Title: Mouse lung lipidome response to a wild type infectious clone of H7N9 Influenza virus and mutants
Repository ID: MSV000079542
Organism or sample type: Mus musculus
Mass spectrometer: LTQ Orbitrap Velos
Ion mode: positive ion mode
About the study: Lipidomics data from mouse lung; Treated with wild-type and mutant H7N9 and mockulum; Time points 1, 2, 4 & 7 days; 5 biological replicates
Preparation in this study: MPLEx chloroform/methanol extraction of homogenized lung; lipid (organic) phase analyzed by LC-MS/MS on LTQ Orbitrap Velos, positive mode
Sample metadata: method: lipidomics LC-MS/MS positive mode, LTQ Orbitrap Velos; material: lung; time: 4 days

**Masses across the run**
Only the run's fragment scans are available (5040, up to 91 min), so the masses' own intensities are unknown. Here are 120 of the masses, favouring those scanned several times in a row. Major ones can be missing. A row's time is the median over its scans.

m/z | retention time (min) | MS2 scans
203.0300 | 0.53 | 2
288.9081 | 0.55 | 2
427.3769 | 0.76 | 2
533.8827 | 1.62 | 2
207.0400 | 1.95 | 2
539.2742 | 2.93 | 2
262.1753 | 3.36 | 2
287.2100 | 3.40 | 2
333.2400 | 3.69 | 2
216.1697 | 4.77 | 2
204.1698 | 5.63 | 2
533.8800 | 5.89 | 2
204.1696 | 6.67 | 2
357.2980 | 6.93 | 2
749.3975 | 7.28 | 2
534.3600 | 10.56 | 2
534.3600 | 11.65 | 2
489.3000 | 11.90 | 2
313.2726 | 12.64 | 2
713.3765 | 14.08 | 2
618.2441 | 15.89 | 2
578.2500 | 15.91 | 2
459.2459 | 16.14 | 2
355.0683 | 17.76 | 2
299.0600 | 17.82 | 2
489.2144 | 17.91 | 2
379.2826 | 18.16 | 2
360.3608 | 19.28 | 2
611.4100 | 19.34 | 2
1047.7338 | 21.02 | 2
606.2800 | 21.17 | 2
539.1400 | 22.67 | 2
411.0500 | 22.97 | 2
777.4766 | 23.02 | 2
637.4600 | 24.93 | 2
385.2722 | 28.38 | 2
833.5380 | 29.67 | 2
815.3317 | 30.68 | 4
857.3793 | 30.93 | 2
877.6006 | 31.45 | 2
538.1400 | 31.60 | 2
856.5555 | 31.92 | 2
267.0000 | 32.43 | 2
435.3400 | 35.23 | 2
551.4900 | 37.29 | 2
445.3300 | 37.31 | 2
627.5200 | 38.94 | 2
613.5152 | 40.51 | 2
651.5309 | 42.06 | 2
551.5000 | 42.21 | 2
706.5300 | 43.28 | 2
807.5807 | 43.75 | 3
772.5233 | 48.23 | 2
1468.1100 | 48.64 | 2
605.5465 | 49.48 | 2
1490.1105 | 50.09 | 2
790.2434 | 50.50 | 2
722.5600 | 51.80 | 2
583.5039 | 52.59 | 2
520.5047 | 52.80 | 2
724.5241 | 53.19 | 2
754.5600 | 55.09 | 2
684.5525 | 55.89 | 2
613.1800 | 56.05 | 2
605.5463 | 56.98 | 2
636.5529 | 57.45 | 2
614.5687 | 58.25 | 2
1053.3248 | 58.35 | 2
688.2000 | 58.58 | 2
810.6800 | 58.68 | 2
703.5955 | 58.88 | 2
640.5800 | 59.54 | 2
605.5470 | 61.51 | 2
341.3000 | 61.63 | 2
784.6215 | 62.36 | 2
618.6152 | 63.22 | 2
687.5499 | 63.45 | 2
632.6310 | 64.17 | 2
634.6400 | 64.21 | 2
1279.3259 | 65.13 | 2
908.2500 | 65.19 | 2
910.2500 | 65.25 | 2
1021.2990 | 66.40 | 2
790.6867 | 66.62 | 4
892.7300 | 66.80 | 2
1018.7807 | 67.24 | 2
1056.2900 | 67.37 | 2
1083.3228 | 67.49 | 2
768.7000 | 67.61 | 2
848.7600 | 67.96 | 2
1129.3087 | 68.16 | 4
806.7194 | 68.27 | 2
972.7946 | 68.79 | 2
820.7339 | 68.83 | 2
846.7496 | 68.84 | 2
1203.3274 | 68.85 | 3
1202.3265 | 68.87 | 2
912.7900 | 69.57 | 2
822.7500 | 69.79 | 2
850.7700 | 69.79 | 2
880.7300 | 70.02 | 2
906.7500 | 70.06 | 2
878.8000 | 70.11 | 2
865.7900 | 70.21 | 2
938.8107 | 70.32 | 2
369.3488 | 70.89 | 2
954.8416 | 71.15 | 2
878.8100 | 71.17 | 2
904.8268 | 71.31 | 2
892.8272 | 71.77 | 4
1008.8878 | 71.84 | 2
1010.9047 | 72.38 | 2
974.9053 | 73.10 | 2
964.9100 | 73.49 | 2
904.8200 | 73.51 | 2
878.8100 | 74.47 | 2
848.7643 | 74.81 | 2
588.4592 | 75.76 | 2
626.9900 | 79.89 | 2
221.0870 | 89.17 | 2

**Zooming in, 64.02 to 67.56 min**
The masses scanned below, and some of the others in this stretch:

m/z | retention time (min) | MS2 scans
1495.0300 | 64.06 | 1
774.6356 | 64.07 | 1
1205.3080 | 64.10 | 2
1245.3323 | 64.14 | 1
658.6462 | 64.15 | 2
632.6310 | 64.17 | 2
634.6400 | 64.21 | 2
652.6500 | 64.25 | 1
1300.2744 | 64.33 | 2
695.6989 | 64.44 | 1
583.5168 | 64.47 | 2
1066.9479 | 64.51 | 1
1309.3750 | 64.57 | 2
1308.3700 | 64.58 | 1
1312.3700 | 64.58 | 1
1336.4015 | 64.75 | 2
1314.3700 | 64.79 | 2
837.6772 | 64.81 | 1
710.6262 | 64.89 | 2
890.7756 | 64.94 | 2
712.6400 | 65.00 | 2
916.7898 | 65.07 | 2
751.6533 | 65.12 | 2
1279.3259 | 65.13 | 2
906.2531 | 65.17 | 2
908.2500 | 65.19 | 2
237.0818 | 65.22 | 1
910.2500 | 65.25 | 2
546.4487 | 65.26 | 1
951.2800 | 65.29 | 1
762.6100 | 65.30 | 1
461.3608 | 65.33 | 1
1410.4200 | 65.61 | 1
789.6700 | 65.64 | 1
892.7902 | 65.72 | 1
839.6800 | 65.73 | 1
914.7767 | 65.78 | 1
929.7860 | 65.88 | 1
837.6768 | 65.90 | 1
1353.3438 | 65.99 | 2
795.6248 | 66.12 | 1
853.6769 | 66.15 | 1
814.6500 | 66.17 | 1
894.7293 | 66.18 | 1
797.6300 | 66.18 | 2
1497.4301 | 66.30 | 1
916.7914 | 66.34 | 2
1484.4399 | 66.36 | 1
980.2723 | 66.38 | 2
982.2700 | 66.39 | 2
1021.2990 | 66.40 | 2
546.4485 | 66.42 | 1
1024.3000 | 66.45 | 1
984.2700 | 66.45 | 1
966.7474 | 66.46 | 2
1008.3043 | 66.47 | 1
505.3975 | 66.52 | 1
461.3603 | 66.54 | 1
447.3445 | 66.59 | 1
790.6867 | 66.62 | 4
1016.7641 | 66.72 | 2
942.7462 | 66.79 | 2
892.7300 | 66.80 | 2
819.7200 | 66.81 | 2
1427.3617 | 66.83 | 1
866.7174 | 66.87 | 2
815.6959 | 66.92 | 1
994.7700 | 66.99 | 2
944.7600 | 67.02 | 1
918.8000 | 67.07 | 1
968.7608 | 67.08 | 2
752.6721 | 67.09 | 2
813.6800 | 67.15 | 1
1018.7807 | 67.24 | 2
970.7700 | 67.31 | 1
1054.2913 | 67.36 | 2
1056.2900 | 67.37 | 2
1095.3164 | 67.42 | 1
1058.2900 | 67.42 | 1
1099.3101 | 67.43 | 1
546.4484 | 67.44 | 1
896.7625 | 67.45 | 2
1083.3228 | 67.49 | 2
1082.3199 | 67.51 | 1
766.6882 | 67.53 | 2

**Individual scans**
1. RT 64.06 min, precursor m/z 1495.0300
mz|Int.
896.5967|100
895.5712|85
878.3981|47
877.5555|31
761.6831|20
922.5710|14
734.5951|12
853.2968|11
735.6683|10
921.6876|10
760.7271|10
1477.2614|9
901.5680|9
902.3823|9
Tentative composition C83H150NO17P2+. Much of the strong signal is not assigned to this ion.

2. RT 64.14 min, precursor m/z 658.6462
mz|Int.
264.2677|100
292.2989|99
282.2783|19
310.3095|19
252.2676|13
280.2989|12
Level 3: Cer 44:2;O2 | C44H85NO3 | [M+H-H2O]+. Sum composition; the individual chains are not resolved.
Peak formulas, by exact mass: 310.3095 C20H40NO+; 292.2989 C20H38N+; 282.2783 C18H36NO+; 280.2989 C19H38N+; 264.2677 C18H34N+; 252.2676 C17H34N+

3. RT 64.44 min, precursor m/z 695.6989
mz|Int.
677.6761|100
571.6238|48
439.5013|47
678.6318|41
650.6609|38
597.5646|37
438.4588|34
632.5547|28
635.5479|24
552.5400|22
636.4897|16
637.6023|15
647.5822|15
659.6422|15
Reads as inorganic or metal-containing ion. Confidence 0.65.

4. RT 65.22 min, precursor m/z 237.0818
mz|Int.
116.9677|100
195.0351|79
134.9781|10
Reads as inorganic or metal-containing ion. Confidence 0.93.

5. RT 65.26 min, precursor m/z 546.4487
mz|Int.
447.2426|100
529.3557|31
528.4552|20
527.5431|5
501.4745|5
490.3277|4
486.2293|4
Tentative composition C34H60NO4+. A better scan would help confirm this. Much of the strong signal is not assigned to this ion.

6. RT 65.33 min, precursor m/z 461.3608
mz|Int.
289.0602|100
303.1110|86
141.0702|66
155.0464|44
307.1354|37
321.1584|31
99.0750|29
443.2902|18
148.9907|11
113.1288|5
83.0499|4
Tentative composition C29H49O4+. A better scan would help confirm this. Much of the strong signal is not assigned to this ion.

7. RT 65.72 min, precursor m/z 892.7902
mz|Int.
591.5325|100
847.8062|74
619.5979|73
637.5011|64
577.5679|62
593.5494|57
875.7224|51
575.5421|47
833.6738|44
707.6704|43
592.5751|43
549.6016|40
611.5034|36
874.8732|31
Tentative composition C55H106NO7+. This ion alone may not settle the call.

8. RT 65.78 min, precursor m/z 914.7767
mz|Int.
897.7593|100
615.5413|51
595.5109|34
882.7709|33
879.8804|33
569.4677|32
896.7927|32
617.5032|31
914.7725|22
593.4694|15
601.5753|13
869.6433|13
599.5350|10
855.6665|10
Tentative composition C55H105NNaO7+. This ion alone may not settle the call.

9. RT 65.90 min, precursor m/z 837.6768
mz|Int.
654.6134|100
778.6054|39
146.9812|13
Likely the lipid SM 42:1;O2 (C47H95N2O6P, [M+Na]+). Confidence 0.83.
Peak formulas, by exact mass: 778.6054 C44H86NNaO6P+ (C3H9N lost); 146.9812 C2H5NaO4P+

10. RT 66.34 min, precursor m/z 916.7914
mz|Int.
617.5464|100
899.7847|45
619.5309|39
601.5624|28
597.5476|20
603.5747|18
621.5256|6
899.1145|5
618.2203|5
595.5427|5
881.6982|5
Tentative composition C57H106NO7+. Confidence 0.59.
Peak formulas, by exact mass: 617.5464 C40H73O4+; 597.5476 C40H71NO2+•; 595.5427 C41H71O2+

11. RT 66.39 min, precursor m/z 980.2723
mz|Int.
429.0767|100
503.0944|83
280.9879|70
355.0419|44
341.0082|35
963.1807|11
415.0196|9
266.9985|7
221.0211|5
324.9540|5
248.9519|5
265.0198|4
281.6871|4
Reads as siloxane background ion. A better scan would help confirm this. Confidence 0.93.

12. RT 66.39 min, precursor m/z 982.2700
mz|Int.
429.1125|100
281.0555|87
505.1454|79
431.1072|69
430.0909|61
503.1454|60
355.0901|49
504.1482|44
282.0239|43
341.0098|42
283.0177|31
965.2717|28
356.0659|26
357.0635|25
Reads as siloxane background ion. A better scan would help confirm this. Confidence 0.93.

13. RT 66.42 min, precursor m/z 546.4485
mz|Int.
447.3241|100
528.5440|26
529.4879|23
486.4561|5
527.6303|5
Tentative composition C34H60NO4+. A better scan would help confirm this. Much of the strong signal is not assigned to this ion.

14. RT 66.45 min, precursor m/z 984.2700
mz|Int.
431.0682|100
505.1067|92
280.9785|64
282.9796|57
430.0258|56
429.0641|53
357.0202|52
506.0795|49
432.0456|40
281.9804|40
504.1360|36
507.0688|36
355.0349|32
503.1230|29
Reads as siloxane background ion. A better scan would help confirm this. Confidence 0.93.

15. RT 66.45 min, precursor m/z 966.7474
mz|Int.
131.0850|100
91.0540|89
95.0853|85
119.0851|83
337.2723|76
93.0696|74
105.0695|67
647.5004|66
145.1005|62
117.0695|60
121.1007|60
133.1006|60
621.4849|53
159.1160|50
Likely formula C63H96O6 ([M+NH4]+, ion C63H100NO6+). Confidence 1.00. Class: Glycerolipids.
Peak formulas, by exact mass: 647.5004 C43H67O4+; 621.4849 C41H65O4+; 337.2723 C21H37O3+; 159.1160 C12H15+; 145.1005 C11H13+; 133.1006 C10H13+; 131.0850 C10H11+; 121.1007 C9H13+; 119.0851 C9H11+; 117.0695 C9H9+; 105.0695 C8H9+; 95.0853 C7H11+; 93.0696 C7H9+; 91.0540 C7H7+

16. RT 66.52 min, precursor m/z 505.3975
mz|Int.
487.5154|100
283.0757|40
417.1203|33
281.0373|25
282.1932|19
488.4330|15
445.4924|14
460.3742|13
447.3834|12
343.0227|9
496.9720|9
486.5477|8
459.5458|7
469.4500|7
Reads as siloxane background ion. A better scan would help confirm this. Confidence 0.93.

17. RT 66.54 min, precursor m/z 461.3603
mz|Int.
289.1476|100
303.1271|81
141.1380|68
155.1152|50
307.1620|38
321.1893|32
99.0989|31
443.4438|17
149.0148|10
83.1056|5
The ion is C29H49O4+. A better scan would help confirm this. Much of the strong signal is not assigned to this ion.

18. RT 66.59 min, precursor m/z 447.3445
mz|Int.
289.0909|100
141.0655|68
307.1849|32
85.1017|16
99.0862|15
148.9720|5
Tentative composition C28H47O4+. A better scan would help confirm this. Much of the strong signal is not assigned to this ion.

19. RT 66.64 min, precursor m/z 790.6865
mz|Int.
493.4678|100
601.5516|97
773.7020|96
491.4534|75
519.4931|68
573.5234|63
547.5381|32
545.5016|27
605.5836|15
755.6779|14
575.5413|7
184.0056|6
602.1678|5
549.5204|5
The ion is C49H92NO6+. A better scan would help confirm this.

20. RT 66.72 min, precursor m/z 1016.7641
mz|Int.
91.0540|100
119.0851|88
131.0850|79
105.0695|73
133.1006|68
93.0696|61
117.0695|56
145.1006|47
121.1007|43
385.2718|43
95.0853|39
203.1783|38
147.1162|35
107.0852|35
Likely formula C67H98O6 ([M+NH4]+, ion C67H102NO6+). Confidence 0.98. Class: Glycerolipids.
Peak formulas, by exact mass: 385.2718 C25H37O3+; 203.1783 C15H23+; 147.1162 C11H15+; 145.1006 C11H13+; 133.1006 C10H13+; 131.0850 C10H11+; 121.1007 C9H13+; 119.0851 C9H11+; 117.0695 C9H9+; 107.0852 C8H11+; 105.0695 C8H9+; 95.0853 C7H11+; 93.0696 C7H9+; 91.0540 C7H7+

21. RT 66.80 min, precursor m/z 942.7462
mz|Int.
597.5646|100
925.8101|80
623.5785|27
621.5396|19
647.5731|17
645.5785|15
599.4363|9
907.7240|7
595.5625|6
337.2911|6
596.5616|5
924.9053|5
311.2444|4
The ion is C61H100NO6+. Confidence 0.98. Class: Glycerolipids. A better scan would help confirm this.
Peak formulas, by exact mass: 647.5731 C45H75O2+; 645.5785 C42H77O4+; 621.5396 C46H69+; 596.5616 C37H74NO4+; 595.5625 C38H75O4+

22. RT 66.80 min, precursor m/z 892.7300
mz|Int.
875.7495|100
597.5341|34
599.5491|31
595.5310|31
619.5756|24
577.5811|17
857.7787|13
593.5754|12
The ion is C57H98NO6+. A better scan would help confirm this.

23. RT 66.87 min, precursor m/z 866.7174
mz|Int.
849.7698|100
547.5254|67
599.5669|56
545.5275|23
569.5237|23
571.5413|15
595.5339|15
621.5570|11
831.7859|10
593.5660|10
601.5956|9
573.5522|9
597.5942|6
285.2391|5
Tentative composition C55H96NO6+.

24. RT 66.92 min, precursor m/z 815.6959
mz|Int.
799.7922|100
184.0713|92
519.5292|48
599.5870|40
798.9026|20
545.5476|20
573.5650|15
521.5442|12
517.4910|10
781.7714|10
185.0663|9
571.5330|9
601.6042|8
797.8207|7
Level 3: SM 42:1;O2 | C47H95N2O6P | [M+H]+.

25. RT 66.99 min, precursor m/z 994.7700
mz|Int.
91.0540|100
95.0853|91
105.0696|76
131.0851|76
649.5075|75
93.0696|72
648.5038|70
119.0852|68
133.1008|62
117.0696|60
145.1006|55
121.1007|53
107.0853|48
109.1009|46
Fragments with one fitting formula: 145.1006 C11H13+, 133.1008 C10H13+, 131.0851 C10H11+, 121.1007 C9H13+, 119.0852 C9H11+, 117.0696 C9H9+, 109.1009 C8H13+, 107.0853 C8H11+, 105.0696 C8H9+, 95.0853 C7H11+, 93.0696 C7H9+, 91.0540 C7H7+. Possible markers: 91.0540 (benzyl or tropylium). No confident formula. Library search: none.

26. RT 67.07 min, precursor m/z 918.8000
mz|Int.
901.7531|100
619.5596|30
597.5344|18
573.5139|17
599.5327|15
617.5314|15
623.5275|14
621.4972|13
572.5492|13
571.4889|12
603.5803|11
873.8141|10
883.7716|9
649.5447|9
Tentative composition C57H106NO7+. The selected precursor is its M+2 isotope peak.

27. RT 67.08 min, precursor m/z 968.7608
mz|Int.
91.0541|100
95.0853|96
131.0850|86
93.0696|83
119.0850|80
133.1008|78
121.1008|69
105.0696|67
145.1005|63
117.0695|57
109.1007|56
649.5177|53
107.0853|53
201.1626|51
The ion is C63H102NO6+. Confidence 1.00. Class: Glycerolipids.
Peak formulas, by exact mass: 649.5177 C43H69O4+; 201.1626 C15H21+; 145.1005 C11H13+; 133.1008 C10H13+; 131.0850 C10H11+; 121.1008 C9H13+; 119.0850 C9H11+; 117.0695 C9H9+; 109.1007 C8H13+; 107.0853 C8H11+; 105.0696 C8H9+; 95.0853 C7H11+; 93.0696 C7H9+; 91.0541 C7H7+

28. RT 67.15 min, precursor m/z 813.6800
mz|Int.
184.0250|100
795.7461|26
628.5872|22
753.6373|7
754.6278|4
Tentative composition C47H94N2O6P+. A better scan would help confirm this.

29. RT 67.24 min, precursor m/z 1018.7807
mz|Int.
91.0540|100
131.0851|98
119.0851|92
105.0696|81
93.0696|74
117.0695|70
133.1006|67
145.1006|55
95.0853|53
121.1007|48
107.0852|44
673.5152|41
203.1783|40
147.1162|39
Likely formula C67H100O6 ([M+NH4]+, ion C67H104NO6+). Confidence 0.97. Class: Glycerolipids.
Peak formulas, by exact mass: 673.5152 C45H69O4+; 203.1783 C15H23+; 147.1162 C11H15+; 145.1006 C11H13+; 133.1006 C10H13+; 131.0851 C10H11+; 121.1007 C9H13+; 119.0851 C9H11+; 117.0695 C9H9+; 107.0852 C8H11+; 105.0696 C8H9+; 95.0853 C7H11+; 93.0696 C7H9+; 91.0540 C7H7+

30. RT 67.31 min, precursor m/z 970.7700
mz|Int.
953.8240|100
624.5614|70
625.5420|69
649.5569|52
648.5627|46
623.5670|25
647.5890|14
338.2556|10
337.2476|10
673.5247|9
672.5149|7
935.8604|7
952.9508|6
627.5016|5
Tentative composition C63H102NO6+. The selected precursor is its M+2 isotope peak. Confidence 0.74.

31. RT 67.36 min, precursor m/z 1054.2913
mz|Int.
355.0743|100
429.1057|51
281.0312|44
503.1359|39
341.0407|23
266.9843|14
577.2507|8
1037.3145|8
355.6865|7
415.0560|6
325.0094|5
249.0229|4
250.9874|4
Reads as siloxane background ion. A better scan would help confirm this. Confidence 0.93.

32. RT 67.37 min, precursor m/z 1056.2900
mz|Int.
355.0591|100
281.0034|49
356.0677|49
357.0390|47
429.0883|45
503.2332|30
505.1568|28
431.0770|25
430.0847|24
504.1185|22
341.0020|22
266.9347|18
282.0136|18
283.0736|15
Reads as siloxane background ion. A better scan would help confirm this. Confidence 0.93.

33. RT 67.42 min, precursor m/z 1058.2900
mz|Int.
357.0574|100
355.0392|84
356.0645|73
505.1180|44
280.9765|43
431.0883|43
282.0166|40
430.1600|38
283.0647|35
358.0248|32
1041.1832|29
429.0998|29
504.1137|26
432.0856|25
Reads as siloxane background ion. A better scan would help confirm this. Confidence 0.93.

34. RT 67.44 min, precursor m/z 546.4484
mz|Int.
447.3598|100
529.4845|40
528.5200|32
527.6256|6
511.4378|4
Tentative composition C34H60NO4+. Confidence 0.80.
Peak formulas, by exact mass: 447.3598 C32H47O+

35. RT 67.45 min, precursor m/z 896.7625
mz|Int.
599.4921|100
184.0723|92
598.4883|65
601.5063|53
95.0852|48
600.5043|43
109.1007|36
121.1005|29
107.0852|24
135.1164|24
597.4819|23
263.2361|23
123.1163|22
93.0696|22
Fragments with one fitting formula: 135.1164 C10H15+, 123.1163 C9H15+, 121.1005 C9H13+, 109.1007 C8H13+, 107.0852 C8H11+, 95.0852 C7H11+, 93.0696 C7H9+. No confident formula. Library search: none.

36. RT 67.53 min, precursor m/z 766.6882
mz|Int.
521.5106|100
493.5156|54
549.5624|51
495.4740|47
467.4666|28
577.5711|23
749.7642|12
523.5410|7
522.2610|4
The ion is C47H92NO6+. A better scan would help confirm this.

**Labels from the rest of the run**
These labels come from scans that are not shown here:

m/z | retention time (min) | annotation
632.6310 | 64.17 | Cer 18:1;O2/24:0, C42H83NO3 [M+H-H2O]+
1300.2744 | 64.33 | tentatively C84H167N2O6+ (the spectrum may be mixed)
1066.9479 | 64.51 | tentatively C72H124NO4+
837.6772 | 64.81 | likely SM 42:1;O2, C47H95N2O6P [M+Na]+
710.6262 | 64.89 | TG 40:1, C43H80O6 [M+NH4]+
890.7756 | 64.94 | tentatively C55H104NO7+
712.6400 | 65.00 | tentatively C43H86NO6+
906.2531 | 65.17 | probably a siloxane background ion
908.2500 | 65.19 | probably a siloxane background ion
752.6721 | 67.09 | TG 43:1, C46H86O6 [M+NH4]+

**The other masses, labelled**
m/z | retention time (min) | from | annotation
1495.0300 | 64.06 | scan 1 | tentatively C83H150NO17P2+ (the spectrum may be mixed)
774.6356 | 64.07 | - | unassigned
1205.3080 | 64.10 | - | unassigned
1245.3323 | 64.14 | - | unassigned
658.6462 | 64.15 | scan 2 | Cer 44:2;O2, C44H85NO3 [M+H-H2O]+
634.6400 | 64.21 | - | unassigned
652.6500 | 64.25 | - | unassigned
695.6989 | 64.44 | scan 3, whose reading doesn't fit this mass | unassigned
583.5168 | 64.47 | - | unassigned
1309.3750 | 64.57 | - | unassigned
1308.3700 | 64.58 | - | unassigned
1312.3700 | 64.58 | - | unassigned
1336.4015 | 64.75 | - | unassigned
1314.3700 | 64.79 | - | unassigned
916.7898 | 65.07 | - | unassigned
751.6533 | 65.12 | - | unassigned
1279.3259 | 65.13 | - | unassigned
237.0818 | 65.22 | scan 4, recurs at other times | probably an inorganic or metal-containing ion (perhaps background, or a peak's tail)
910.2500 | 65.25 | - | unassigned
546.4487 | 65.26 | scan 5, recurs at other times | tentatively C34H60NO4+ (the spectrum may be mixed) (perhaps background, or a peak's tail)
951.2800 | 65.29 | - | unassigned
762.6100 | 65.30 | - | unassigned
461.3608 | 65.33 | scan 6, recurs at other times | tentatively C29H49O4+ (the spectrum may be mixed) (perhaps background, or a peak's tail)
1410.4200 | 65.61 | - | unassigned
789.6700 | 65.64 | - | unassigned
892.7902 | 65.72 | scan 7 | tentatively C55H106NO7+
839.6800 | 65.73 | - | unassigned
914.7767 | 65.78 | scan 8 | tentatively C55H105NNaO7+
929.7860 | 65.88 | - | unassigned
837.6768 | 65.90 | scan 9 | likely SM 42:1;O2, C47H95N2O6P [M+Na]+
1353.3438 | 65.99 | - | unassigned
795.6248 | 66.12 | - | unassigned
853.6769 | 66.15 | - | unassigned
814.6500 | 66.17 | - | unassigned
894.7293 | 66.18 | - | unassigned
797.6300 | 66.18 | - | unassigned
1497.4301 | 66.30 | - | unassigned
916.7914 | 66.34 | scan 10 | tentatively C57H106NO7+
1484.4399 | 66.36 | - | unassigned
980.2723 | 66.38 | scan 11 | probably a siloxane background ion
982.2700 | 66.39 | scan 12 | probably a siloxane background ion
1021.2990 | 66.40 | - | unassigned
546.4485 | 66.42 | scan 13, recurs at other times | tentatively C34H60NO4+ (the spectrum may be mixed) (perhaps background, or a peak's tail)
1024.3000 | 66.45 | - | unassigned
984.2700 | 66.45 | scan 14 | probably a siloxane background ion
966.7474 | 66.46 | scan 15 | probably C63H96O6 [M+NH4]+
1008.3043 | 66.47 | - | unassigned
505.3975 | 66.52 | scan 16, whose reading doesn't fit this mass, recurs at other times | unassigned (perhaps background, or a peak's tail)
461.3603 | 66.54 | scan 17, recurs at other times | probably C29H49O4+ (the spectrum may be mixed) (perhaps background, or a peak's tail)
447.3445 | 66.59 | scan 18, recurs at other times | tentatively C28H47O4+ (the spectrum may be mixed) (perhaps background, or a peak's tail)
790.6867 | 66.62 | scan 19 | probably C49H92NO6+
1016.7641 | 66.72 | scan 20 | probably C67H98O6 [M+NH4]+
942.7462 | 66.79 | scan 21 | probably C61H100NO6+
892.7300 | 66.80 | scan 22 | probably C57H98NO6+
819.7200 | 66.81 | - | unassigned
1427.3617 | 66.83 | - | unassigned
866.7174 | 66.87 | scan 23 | tentatively C55H96NO6+
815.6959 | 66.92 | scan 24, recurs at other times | SM 42:1;O2, C47H95N2O6P [M+H]+ (perhaps background, or a peak's tail)
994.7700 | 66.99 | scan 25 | unassigned
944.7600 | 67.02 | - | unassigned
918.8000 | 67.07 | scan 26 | perhaps an isotope peak of C57H106NO7+
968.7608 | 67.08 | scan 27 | C63H102NO6+
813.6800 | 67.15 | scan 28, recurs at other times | tentatively C47H94N2O6P+ (perhaps background, or a peak's tail)
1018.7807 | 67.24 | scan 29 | probably C67H100O6 [M+NH4]+
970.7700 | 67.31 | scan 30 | perhaps an isotope peak of C63H102NO6+
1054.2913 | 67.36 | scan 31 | probably a siloxane background ion
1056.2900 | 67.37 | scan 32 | probably a siloxane background ion
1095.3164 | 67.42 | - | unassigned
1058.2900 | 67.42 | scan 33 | probably a siloxane background ion
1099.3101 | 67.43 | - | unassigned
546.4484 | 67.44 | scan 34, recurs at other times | tentatively C34H60NO4+ (perhaps background, or a peak's tail)
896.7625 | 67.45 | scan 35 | unassigned
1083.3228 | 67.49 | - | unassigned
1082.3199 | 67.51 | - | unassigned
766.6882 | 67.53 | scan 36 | probably C47H92NO6+